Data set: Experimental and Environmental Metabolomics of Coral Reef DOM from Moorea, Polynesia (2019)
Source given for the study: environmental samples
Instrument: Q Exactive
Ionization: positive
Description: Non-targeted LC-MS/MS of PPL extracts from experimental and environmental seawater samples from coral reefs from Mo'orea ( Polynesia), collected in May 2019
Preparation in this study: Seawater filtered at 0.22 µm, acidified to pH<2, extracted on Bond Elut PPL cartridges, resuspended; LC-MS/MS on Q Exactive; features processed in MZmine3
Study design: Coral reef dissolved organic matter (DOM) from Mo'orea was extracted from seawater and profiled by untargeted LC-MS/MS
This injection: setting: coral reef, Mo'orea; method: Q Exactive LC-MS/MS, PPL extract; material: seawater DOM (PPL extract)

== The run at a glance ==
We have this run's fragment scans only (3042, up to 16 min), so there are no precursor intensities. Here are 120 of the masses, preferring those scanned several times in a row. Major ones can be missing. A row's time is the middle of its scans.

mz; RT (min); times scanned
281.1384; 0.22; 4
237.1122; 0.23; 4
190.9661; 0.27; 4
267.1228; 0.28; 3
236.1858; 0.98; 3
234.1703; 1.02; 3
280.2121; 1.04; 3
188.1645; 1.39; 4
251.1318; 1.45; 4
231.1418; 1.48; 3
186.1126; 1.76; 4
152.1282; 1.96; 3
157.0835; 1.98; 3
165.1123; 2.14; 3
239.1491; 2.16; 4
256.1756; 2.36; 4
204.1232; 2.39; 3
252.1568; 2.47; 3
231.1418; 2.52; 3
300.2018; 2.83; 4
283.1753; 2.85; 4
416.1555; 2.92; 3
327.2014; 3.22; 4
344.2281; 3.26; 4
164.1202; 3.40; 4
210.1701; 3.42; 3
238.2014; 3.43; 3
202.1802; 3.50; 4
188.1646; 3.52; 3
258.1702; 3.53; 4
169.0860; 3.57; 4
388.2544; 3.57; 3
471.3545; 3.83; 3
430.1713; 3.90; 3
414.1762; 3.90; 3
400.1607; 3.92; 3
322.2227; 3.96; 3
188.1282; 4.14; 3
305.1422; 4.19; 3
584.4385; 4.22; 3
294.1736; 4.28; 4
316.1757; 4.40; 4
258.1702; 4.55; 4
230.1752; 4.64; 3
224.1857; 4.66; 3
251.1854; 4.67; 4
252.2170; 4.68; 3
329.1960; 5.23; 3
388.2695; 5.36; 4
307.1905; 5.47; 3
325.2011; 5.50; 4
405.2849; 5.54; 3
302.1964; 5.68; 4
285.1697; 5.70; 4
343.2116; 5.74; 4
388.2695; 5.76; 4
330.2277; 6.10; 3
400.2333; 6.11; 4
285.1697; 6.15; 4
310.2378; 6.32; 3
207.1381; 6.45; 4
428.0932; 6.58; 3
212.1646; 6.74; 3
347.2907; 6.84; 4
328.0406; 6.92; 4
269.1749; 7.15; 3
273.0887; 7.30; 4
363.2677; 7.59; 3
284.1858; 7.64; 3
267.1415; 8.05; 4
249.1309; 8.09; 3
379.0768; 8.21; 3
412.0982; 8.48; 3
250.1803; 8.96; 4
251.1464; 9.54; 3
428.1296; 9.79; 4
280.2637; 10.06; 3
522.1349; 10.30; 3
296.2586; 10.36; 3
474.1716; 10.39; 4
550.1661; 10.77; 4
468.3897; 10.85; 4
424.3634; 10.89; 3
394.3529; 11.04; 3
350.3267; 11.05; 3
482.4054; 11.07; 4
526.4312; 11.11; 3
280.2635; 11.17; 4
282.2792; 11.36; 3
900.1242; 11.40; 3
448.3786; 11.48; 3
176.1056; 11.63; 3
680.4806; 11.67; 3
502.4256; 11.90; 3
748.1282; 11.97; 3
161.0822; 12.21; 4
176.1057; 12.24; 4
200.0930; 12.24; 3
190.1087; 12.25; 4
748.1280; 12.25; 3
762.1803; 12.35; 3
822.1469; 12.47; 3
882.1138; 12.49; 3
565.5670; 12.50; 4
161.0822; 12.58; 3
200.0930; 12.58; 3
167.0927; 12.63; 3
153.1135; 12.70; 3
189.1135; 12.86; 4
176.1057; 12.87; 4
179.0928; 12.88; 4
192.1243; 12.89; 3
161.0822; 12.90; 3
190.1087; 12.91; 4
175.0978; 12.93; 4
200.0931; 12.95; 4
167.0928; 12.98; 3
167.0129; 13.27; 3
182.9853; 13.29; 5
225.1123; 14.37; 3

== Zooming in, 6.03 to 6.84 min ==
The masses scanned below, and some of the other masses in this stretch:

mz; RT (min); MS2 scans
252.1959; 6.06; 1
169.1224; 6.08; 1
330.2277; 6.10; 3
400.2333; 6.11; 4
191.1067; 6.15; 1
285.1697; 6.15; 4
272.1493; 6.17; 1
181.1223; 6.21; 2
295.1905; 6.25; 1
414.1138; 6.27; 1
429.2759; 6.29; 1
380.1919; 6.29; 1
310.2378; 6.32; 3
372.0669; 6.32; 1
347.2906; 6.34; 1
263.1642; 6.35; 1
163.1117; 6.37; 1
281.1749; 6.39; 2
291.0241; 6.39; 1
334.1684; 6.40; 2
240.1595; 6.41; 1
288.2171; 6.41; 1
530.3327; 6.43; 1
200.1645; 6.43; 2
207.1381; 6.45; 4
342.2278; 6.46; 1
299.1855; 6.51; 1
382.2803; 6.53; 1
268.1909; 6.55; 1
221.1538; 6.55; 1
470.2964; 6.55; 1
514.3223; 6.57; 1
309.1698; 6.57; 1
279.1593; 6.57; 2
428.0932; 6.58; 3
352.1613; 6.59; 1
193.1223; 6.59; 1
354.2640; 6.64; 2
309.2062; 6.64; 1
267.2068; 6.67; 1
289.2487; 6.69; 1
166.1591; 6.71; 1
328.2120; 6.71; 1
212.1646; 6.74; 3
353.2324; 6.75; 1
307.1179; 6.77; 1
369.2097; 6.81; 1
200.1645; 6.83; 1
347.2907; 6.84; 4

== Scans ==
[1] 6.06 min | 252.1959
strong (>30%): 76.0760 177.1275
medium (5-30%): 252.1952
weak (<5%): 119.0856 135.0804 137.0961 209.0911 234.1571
Composition C15H26NO2+; not identified further.
Annotated peaks: 252.1952 = precursor; 177.1275 = C12H17O+ loss of C3H9NO; 76.0760 = C3H10NO+

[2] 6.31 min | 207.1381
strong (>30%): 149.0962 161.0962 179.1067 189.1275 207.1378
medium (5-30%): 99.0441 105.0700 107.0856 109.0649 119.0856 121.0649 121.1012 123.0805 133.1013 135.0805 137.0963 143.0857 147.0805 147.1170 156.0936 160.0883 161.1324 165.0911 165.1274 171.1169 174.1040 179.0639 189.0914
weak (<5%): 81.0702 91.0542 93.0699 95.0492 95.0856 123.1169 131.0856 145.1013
Composition C13H19O2+; not identified further.
Annotated peaks: 207.1378 = precursor; 189.1275 = C13H17O+ loss of H2O; 179.1067 = C11H15O2+ loss of C2H4; 174.1040 = C12H14O+•; 171.1169 = C13H15+ loss of 2 H2O; 165.1274 = C11H17O+ loss of C2H2O; 165.0911 = C10H13O2+ loss of C3H6; 161.1324 = C12H17+ loss of CH2O2; 161.0962 = C11H13O+ loss of C2H6O; 149.0962 = C10H13O+ loss of C3H6O; 147.1170 = C11H15+ loss of C2H4O2; 147.0805 = C10H11O+ loss of C3H8O; 145.1013 = C11H13+ loss of C2H6O2; 143.0857 = C11H11+; 137.0963 = C9H13O+ loss of C4H6O; 135.0805 = C9H11O+ loss of C4H8O; 131.0856 = C10H11+ loss of C3H8O2; 121.0649 = C8H9O+ loss of C5H10O; 119.0856 = C9H11+ loss of C4H8O2; 109.0649 = C7H9O+ loss of C6H10O; 107.0856 = C8H11+; 105.0700 = C8H9+; 99.0441 = C5H7O2+; 93.0699 = C7H9+

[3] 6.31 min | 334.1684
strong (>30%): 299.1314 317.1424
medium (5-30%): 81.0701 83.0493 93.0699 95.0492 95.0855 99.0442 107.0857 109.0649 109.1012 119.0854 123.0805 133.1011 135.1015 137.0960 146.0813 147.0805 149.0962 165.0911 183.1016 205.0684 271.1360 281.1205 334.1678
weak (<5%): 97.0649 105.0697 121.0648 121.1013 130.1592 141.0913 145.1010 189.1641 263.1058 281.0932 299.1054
Ion C15H28NO5S+, likely [M+NH4]+ of C15H24O5S; structure open.
Annotated peaks: 334.1678 = precursor; 317.1424 = C15H25O5S+ loss of NH3; 299.1314 = C15H23O4S+ loss of H2O + NH3; 281.1205 = C15H21O3S+ loss of 2 H2O + NH3; 271.1360 = C14H23O3S+ loss of CH5NO2; 205.0684 = C12H13OS+; 189.1641 = C14H21+; 183.1016 = C10H15O3+; 165.0911 = C10H13O2+; 149.0962 = C10H13O+; 147.0805 = C10H11O+; 145.1010 = C11H13+; 137.0960 = C9H13O+; 135.1015 = C6H15O3+; 121.0648 = C8H9O+; 119.0854 = C9H11+; 109.1012 = C8H13+; 109.0649 = C7H9O+; 107.0857 = C8H11+; 105.0697 = C8H9+; 99.0442 = C5H7O2+; 97.0649 = C6H9O+; 95.0855 = C7H11+; 95.0492 = C6H7O+; 93.0699 = C7H9+; 83.0493 = C5H7O+; 81.0701 = C6H9+

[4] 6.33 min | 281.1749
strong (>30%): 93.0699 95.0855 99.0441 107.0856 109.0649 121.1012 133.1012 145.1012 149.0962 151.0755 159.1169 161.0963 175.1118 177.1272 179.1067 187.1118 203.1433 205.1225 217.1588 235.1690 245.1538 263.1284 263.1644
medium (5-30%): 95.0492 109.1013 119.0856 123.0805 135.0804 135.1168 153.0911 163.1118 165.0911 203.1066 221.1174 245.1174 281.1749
Ion C16H25O4+, likely [M+H]+ of C16H24O4; structure open.
Annotated peaks: 281.1749 = precursor; 263.1644 = C16H23O3+ loss of H2O; 245.1538 = C16H21O2+ loss of 2 H2O; 235.1690 = C15H23O2+ loss of CH2O2; 221.1174 = C13H17O3+ loss of C3H8O; 217.1588 = C15H21O+ loss of CH2O2 + H2O; 205.1225 = C13H17O2+ loss of C3H8O2; 203.1433 = C14H19O+ loss of C2H6O3; 203.1066 = C13H15O2+; 187.1118 = C13H15O+; 179.1067 = C11H15O2+; 177.1272 = C12H17O+; 175.1118 = C12H15O+; 165.0911 = C10H13O2+; 163.1118 = C11H15O+; 161.0963 = C11H13O+; 159.1169 = C12H15+; 153.0911 = C9H13O2+; 151.0755 = C9H11O2+; 149.0962 = C10H13O+; 145.1012 = C11H13+; 135.1168 = C10H15+; 135.0804 = C9H11O+; 119.0856 = C9H11+; 109.1013 = C8H13+; 109.0649 = C7H9O+; 107.0856 = C8H11+; 99.0441 = C5H7O2+; 95.0855 = C7H11+; 95.0492 = C6H7O+; 93.0699 = C7H9+

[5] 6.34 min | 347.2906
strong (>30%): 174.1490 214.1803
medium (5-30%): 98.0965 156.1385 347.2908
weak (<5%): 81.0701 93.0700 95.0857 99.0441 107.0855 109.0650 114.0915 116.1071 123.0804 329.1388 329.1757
Composition C18H39N2O4+; not identified further.
Annotated peaks: 347.2908 = precursor; 214.1803 = C12H24NO2+; 174.1490 = C9H20NO2+; 156.1385 = C9H18NO+; 116.1071 = C6H14NO+; 98.0965 = C6H12N+

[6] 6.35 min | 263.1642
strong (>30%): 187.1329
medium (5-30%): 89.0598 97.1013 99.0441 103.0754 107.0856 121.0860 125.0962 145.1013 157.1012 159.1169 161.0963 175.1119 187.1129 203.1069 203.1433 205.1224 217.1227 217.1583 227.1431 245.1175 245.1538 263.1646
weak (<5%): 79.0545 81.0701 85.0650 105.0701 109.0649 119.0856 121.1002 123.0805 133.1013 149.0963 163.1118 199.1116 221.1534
Comes out with scan 4, and the two masses fit one molecule, C16H24O4, as [M+H]+ there and [M+H-H2O]+ here. The ion is then C16H23O3+.
Annotated peaks: 263.1646 = precursor; 245.1538 = C16H21O2+ loss of H2O; 227.1431 = C16H19O+ loss of 2 H2O; 221.1534 = C14H21O2+ loss of C2H2O; 217.1583 = C15H21O+ loss of CH2O2; 217.1227 = C14H17O2+ loss of C2H6O; 205.1224 = C13H17O2+ loss of C3H6O; 203.1433 = C14H19O+ loss of C2H4O2; 203.1069 = C13H15O2+ loss of C3H8O; 199.1116 = C14H15O+; 187.1329 = C10H19O3+ loss of C6H4; 187.1129 = C13H15O+ loss of C3H8O2; 175.1119 = C12H15O+ loss of C4H8O2; 163.1118 = C11H15O+; 161.0963 = C11H13O+; 159.1169 = C12H15+; 157.1012 = C12H13+; 149.0963 = C10H13O+; 145.1013 = C11H13+; 125.0962 = C8H13O+; 119.0856 = C9H11+; 109.0649 = C7H9O+; 107.0856 = C8H11+; 105.0701 = C8H9+; 103.0754 = C5H11O2+; 99.0441 = C5H7O2+; 97.1013 = C7H13+; 85.0650 = C5H9O+; 81.0701 = C6H9+; 79.0545 = C6H7+

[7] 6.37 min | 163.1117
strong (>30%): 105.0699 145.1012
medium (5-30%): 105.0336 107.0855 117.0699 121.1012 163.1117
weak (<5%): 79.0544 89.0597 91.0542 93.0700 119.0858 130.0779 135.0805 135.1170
Composition C11H15O+; not identified further.
Annotated peaks: 163.1117 = precursor; 145.1012 = C11H13+ loss of H2O; 117.0699 = C9H9+ loss of C2H6O; 107.0855 = C8H11+ loss of C3H4O; 105.0699 = C8H9+ loss of C3H6O; 105.0336 = C7H5O+ loss of C4H10

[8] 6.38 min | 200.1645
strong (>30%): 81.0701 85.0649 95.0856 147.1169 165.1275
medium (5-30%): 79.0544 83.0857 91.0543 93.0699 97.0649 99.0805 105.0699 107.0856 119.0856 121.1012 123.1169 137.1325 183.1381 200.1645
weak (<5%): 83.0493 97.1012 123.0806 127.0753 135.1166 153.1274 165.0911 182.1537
Composition C11H22NO2+; not identified further.
Annotated peaks: 200.1645 = precursor; 183.1381 = C11H19O2+ loss of NH3; 165.1275 = C11H17O+ loss of H2O + NH3; 147.1169 = C11H15+ loss of 2 H2O + NH3; 137.1325 = C10H17+ loss of CH5NO2; 123.1169 = C9H15+ loss of C2H7NO2; 119.0856 = C9H11+; 107.0856 = C8H11+; 105.0699 = C8H9+; 99.0805 = C6H11O+; 97.0649 = C6H9O+; 95.0856 = C7H11+; 93.0699 = C7H9+; 91.0543 = C7H7+; 85.0649 = C5H9O+; 83.0857 = C6H11+; 81.0701 = C6H9+; 79.0544 = C6H7+

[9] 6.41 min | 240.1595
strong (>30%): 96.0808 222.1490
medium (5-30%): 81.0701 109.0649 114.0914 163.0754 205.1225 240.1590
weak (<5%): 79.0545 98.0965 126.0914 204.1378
Composition C13H22NO3+; not identified further.
Annotated peaks: 240.1590 = precursor; 222.1490 = C13H20NO2+ loss of H2O; 205.1225 = C13H17O2+ loss of H2O + NH3; 163.0754 = C10H11O2+; 114.0914 = C6H12NO+; 109.0649 = C7H9O+; 96.0808 = C6H10N+; 81.0701 = C6H9+; 79.0545 = C6H7+

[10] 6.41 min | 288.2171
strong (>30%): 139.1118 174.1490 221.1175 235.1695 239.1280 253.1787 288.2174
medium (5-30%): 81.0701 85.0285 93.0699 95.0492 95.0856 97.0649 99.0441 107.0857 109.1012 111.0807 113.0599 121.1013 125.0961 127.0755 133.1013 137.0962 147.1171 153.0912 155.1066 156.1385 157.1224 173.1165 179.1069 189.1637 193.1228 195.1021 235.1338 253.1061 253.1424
Composition C15H30NO4+; not identified further.
Annotated peaks: 288.2174 = precursor; 235.1695 = C15H23O2+ loss of 2 H2O + NH3; 193.1228 = C12H17O2+; 189.1637 = C14H21+; 174.1490 = C9H20NO2+; 173.1165 = C9H17O3+; 157.1224 = C9H17O2+; 156.1385 = C9H18NO+; 155.1066 = C9H15O2+; 153.0912 = C9H13O2+; 147.1171 = C11H15+; 139.1118 = C9H15O+; 137.0962 = C9H13O+; 127.0755 = C7H11O2+; 125.0961 = C8H13O+; 113.0599 = C6H9O2+; 111.0807 = C7H11O+; 109.1012 = C8H13+; 107.0857 = C8H11+; 99.0441 = C5H7O2+; 97.0649 = C6H9O+; 95.0856 = C7H11+; 95.0492 = C6H7O+; 93.0699 = C7H9+; 85.0285 = C4H5O2+; 81.0701 = C6H9+

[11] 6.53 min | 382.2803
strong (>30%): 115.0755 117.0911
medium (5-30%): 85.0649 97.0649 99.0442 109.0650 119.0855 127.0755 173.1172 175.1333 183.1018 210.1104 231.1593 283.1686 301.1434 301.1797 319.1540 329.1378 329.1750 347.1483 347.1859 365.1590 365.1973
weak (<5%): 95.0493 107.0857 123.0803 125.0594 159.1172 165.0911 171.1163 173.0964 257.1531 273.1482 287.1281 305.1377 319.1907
Ion C18H40NO7+, likely [M+NH4]+ of C18H36O7; structure open.
Annotated peaks: 183.1018 = C10H15O3+; 175.1333 = C9H19O3+; 173.1172 = C9H17O3+; 173.0964 = C12H13O+; 171.1163 = C13H15+; 165.0911 = C10H13O2+; 159.1172 = C12H15+; 127.0755 = C7H11O2+; 125.0594 = C7H9O2+; 119.0855 = C9H11+; 117.0911 = C6H13O2+; 115.0755 = C6H11O2+; 109.0650 = C7H9O+; 107.0857 = C8H11+; 99.0442 = C5H7O2+; 97.0649 = C6H9O+; 95.0493 = C6H7O+; 85.0649 = C5H9O+

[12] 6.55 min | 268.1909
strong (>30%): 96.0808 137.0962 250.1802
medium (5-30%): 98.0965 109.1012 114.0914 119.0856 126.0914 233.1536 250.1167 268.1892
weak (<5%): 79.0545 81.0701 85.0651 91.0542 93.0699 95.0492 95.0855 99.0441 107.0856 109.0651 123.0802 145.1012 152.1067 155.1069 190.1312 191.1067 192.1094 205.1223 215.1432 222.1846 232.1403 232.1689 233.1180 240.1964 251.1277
Composition C15H26NO3+; not identified further.
Annotated peaks: 268.1892 = precursor; 250.1802 = C15H24NO2+ loss of H2O; 233.1536 = C15H21O2+ loss of H2O + NH3; 152.1067 = C9H14NO+; 137.0962 = C9H13O+; 126.0914 = C7H12NO+; 119.0856 = C9H11+; 114.0914 = C6H12NO+; 109.1012 = C8H13+; 98.0965 = C6H12N+; 96.0808 = C6H10N+; 95.0855 = C7H11+; 93.0699 = C7H9+
Chance of each structure for C15H25NO3 [M+H]+: 2-[1-[(2-oxoazepan-1-yl)methyl]cyclohexyl]acetic acid, O=C(O)CC1(CN2CCCCCC2=O)CCCCC1: 0.14; other: 0.86

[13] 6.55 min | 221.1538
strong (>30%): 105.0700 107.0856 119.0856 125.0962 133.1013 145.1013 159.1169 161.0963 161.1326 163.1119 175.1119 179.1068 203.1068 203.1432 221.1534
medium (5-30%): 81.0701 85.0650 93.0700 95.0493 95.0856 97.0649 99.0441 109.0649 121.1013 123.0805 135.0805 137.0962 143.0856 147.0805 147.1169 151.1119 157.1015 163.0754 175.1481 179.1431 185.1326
Composition C14H21O2+; not identified further.
Annotated peaks: 221.1534 = precursor; 203.1432 = C14H19O+ loss of H2O; 185.1326 = C14H17+ loss of 2 H2O; 179.1431 = C12H19O+ loss of C2H2O; 179.1068 = C11H15O2+ loss of C3H6; 175.1481 = C13H19+ loss of CH2O2; 175.1119 = C12H15O+ loss of C2H6O; 163.1119 = C11H15O+ loss of C3H6O; 163.0754 = C10H11O2+ loss of C4H10; 161.1326 = C12H17+ loss of C2H4O2; 161.0963 = C11H13O+ loss of C3H8O; 159.1169 = C12H15+ loss of C2H6O2; 157.1015 = C12H13+; 151.1119 = C10H15O+ loss of C4H6O; 147.1169 = C11H15+ loss of C3H6O2; 147.0805 = C10H11O+ loss of C4H10O; 145.1013 = C11H13+ loss of C3H8O2; 143.0856 = C11H11+; 137.0962 = C9H13O+ loss of C5H8O; 135.0805 = C9H11O+ loss of C5H10O; 125.0962 = C8H13O+ loss of C6H8O; 119.0856 = C9H11+; 109.0649 = C7H9O+; 107.0856 = C8H11+; 105.0700 = C8H9+; 99.0441 = C5H7O2+; 97.0649 = C6H9O+; 95.0856 = C7H11+; 95.0493 = C6H7O+; 93.0700 = C7H9+; 85.0650 = C5H9O+; 81.0701 = C6H9+

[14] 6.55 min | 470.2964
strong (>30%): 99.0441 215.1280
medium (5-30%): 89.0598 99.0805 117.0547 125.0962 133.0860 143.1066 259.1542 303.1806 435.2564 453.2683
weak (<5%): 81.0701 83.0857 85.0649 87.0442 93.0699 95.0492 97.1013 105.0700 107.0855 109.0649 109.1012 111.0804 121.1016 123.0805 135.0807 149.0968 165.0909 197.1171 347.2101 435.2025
Ion C21H44NO10+, likely [M+NH4]+ of C21H40O10; structure open.
Annotated peaks: 215.1280 = C11H19O4+; 143.1066 = C8H15O2+; 125.0962 = C8H13O+; 117.0547 = C5H9O3+; 99.0805 = C6H11O+; 99.0441 = C5H7O2+; 97.1013 = C7H13+; 89.0598 = C4H9O2+; 81.0701 = C6H9+

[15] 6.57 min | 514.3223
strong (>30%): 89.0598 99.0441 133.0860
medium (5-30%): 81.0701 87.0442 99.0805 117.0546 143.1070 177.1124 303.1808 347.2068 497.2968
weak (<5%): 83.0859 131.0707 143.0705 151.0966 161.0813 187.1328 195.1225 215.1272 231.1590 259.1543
Ion C23H48NO11+, likely [M+NH4]+ of C23H44O11; structure open.
Annotated peaks: 497.2968 = C23H45O11+ loss of NH3; 259.1543 = C13H23O5+; 231.1590 = C12H23O4+; 177.1124 = C8H17O4+; 143.1070 = C8H15O2+; 117.0546 = C5H9O3+; 99.0805 = C6H11O+; 99.0441 = C5H7O2+; 89.0598 = C4H9O2+; 87.0442 = C4H7O2+; 81.0701 = C6H9+

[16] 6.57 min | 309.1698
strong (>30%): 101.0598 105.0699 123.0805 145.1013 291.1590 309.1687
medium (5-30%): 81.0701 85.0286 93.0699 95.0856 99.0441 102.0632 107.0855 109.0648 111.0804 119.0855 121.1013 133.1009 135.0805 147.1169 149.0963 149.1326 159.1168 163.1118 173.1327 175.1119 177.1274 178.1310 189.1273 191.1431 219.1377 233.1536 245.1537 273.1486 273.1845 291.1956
Composition C17H25O5+; not identified further.
Annotated peaks: 309.1687 = precursor; 291.1590 = C17H23O4+ loss of H2O; 273.1486 = C17H21O3+ loss of 2 H2O; 245.1537 = C16H21O2+ loss of CH2O2 + H2O; 233.1536 = C15H21O2+ loss of C2H4O3; 219.1377 = C14H19O2+ loss of C3H6O3; 191.1431 = C13H19O+; 189.1273 = C13H17O+; 177.1274 = C12H17O+; 175.1119 = C12H15O+; 173.1327 = C13H17+; 163.1118 = C11H15O+; 159.1168 = C12H15+; 149.1326 = C11H17+; 149.0963 = C10H13O+; 147.1169 = C11H15+; 145.1013 = C11H13+; 135.0805 = C9H11O+; 119.0855 = C9H11+; 111.0804 = C7H11O+; 109.0648 = C7H9O+; 107.0855 = C8H11+; 105.0699 = C8H9+; 101.0598 = C5H9O2+; 99.0441 = C5H7O2+; 95.0856 = C7H11+; 93.0699 = C7H9+; 85.0286 = C4H5O2+; 81.0701 = C6H9+

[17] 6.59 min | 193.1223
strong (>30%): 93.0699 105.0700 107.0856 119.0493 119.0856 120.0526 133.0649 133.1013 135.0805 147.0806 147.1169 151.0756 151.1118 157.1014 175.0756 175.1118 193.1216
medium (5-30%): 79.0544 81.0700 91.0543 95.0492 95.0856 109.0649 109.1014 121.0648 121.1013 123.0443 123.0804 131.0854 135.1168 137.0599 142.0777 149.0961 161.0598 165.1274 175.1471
Composition C12H17O2+; not identified further.
Annotated peaks: 193.1216 = precursor; 175.1118 = C12H15O+ loss of H2O; 165.1274 = C11H17O+ loss of CO; 157.1014 = C12H13+ loss of 2 H2O; 151.1118 = C10H15O+ loss of C2H2O; 151.0756 = C9H11O2+ loss of C3H6; 149.0961 = C10H13O+ loss of C2H4O; 147.1169 = C11H15+ loss of CH2O2; 147.0806 = C10H11O+ loss of C2H6O; 142.0777 = C11H10+•; 137.0599 = C8H9O2+ loss of C4H8; 135.1168 = C10H15+ loss of C2H2O2; 135.0805 = C9H11O+ loss of C3H6O; 133.0649 = C9H9O+ loss of C3H8O; 131.0854 = C10H11+ loss of C2H6O2; 123.0443 = C7H7O2+ loss of C5H10; 121.0648 = C8H9O+ loss of C4H8O; 119.0856 = C9H11+ loss of C3H6O2; 119.0493 = C8H7O+ loss of C4H10O; 109.1014 = C8H13+ loss of C4H4O2; 109.0649 = C7H9O+ loss of C5H8O; 107.0856 = C8H11+ loss of C4H6O2; 105.0700 = C8H9+ loss of C4H8O2; 95.0856 = C7H11+ loss of C5H6O2; 95.0492 = C6H7O+ loss of C6H10O; 93.0699 = C7H9+; 91.0543 = C7H7+; 81.0700 = C6H9+; 79.0544 = C6H7+

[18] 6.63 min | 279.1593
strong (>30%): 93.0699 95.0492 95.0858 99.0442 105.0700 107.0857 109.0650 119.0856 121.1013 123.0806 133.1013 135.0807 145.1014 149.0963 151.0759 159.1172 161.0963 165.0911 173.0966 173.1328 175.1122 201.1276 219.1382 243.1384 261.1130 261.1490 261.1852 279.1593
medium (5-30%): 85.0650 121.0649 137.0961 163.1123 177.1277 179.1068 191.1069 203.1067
The ion is best explained as C16H23O4+.
Annotated peaks: 279.1593 = precursor; 261.1490 = C16H21O3+ loss of H2O; 243.1384 = C16H19O2+ loss of 2 H2O; 219.1382 = C14H19O2+ loss of C2H4O2; 203.1067 = C13H15O2+ loss of C3H8O2; 201.1276 = C14H17O+ loss of C2H6O3; 191.1069 = C12H15O2+ loss of C4H8O2; 179.1068 = C11H15O2+; 177.1277 = C12H17O+; 175.1122 = C12H15O+; 173.1328 = C13H17+; 173.0966 = C12H13O+; 165.0911 = C10H13O2+; 163.1123 = C11H15O+; 161.0963 = C11H13O+; 159.1172 = C12H15+; 151.0759 = C9H11O2+; 149.0963 = C10H13O+; 145.1014 = C11H13+; 137.0961 = C9H13O+; 135.0807 = C9H11O+; 121.0649 = C8H9O+; 119.0856 = C9H11+; 109.0650 = C7H9O+; 107.0857 = C8H11+; 105.0700 = C8H9+; 99.0442 = C5H7O2+; 95.0858 = C7H11+; 95.0492 = C6H7O+; 93.0699 = C7H9+; 85.0650 = C5H9O+

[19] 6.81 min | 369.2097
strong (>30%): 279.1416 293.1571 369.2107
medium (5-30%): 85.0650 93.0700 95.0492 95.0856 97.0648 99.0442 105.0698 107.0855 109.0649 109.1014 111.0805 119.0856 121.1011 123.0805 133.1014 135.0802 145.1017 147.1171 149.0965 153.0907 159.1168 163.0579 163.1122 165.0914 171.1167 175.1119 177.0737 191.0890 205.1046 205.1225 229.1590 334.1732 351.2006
Level 4: C20H33O4S+.
Annotated peaks: 369.2107 = precursor; 293.1571 = C17H25O2S+ loss of C3H8O2; 279.1416 = C16H23O2S+ loss of C4H10O2; 229.1590 = C16H21O+; 205.1225 = C13H17O2+; 205.1046 = C13H17S+; 191.0890 = C12H15S+; 177.0737 = C11H13S+; 175.1119 = C12H15O+; 171.1167 = C13H15+; 165.0914 = C10H13O2+; 163.1122 = C11H15O+; 163.0579 = C10H11S+; 159.1168 = C12H15+; 153.0907 = C9H13O2+; 149.0965 = C10H13O+; 147.1171 = C11H15+; 145.1017 = C11H13+; 135.0802 = C9H11O+; 119.0856 = C9H11+; 111.0805 = C7H11O+; 109.1014 = C8H13+; 109.0649 = C7H9O+; 107.0855 = C8H11+; 105.0698 = C8H9+; 99.0442 = C5H7O2+; 97.0648 = C6H9O+; 95.0856 = C7H11+; 95.0492 = C6H7O+; 93.0700 = C7H9+; 85.0650 = C5H9O+

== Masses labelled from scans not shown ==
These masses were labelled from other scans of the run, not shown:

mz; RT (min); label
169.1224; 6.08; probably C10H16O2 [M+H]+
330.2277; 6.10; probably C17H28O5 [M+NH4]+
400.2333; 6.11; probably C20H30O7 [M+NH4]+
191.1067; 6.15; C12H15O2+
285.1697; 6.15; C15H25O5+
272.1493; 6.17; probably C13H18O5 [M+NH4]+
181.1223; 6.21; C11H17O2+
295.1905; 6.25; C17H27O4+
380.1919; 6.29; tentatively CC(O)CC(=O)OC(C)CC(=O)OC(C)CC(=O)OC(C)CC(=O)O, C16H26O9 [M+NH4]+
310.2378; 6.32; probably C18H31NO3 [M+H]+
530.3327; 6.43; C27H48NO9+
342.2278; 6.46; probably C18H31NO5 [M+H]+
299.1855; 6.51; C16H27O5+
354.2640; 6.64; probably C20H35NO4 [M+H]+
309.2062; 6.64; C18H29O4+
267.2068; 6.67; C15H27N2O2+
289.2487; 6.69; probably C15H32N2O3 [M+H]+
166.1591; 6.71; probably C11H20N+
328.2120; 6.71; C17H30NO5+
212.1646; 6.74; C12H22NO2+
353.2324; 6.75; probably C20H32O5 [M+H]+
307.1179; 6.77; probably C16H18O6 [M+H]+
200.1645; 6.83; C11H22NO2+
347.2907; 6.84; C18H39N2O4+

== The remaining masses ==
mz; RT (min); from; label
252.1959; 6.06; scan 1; C15H26NO2+
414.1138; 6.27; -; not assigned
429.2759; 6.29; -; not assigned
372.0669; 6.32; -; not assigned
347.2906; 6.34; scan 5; C18H39N2O4+
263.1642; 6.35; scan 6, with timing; probably [M+H-H2O]+ of the molecule that gives 281.1749 (C16H24O4)
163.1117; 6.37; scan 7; C11H15O+
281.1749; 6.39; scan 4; probably C16H24O4 [M+H]+
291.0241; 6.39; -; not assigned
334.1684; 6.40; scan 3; probably C15H24O5S [M+NH4]+
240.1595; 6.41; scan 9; C13H22NO3+
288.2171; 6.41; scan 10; C15H30NO4+
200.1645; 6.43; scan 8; C11H22NO2+
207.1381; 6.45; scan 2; C13H19O2+
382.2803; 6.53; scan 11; probably C18H36O7 [M+NH4]+
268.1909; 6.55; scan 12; C15H26NO3+
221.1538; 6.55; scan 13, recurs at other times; C14H21O2+ (perhaps background, or a peak's tail)
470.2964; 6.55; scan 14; probably C21H40O10 [M+NH4]+, in a PEG-type series, so probably a contaminant
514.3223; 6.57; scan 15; probably C23H44O11 [M+NH4]+, in a PEG-type series, so probably a contaminant
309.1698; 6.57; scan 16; C17H25O5+
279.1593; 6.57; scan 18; C16H23O4+
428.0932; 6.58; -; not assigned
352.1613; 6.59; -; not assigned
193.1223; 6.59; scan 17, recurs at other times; C12H17O2+ (perhaps background, or a peak's tail)
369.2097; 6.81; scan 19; C20H33O4S+

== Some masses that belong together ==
- At 6.39 min, 2 masses probably come from one molecule, C16H24O4: 281.1749 [M+H]+ and 263.1642 [M+H-H2O]+.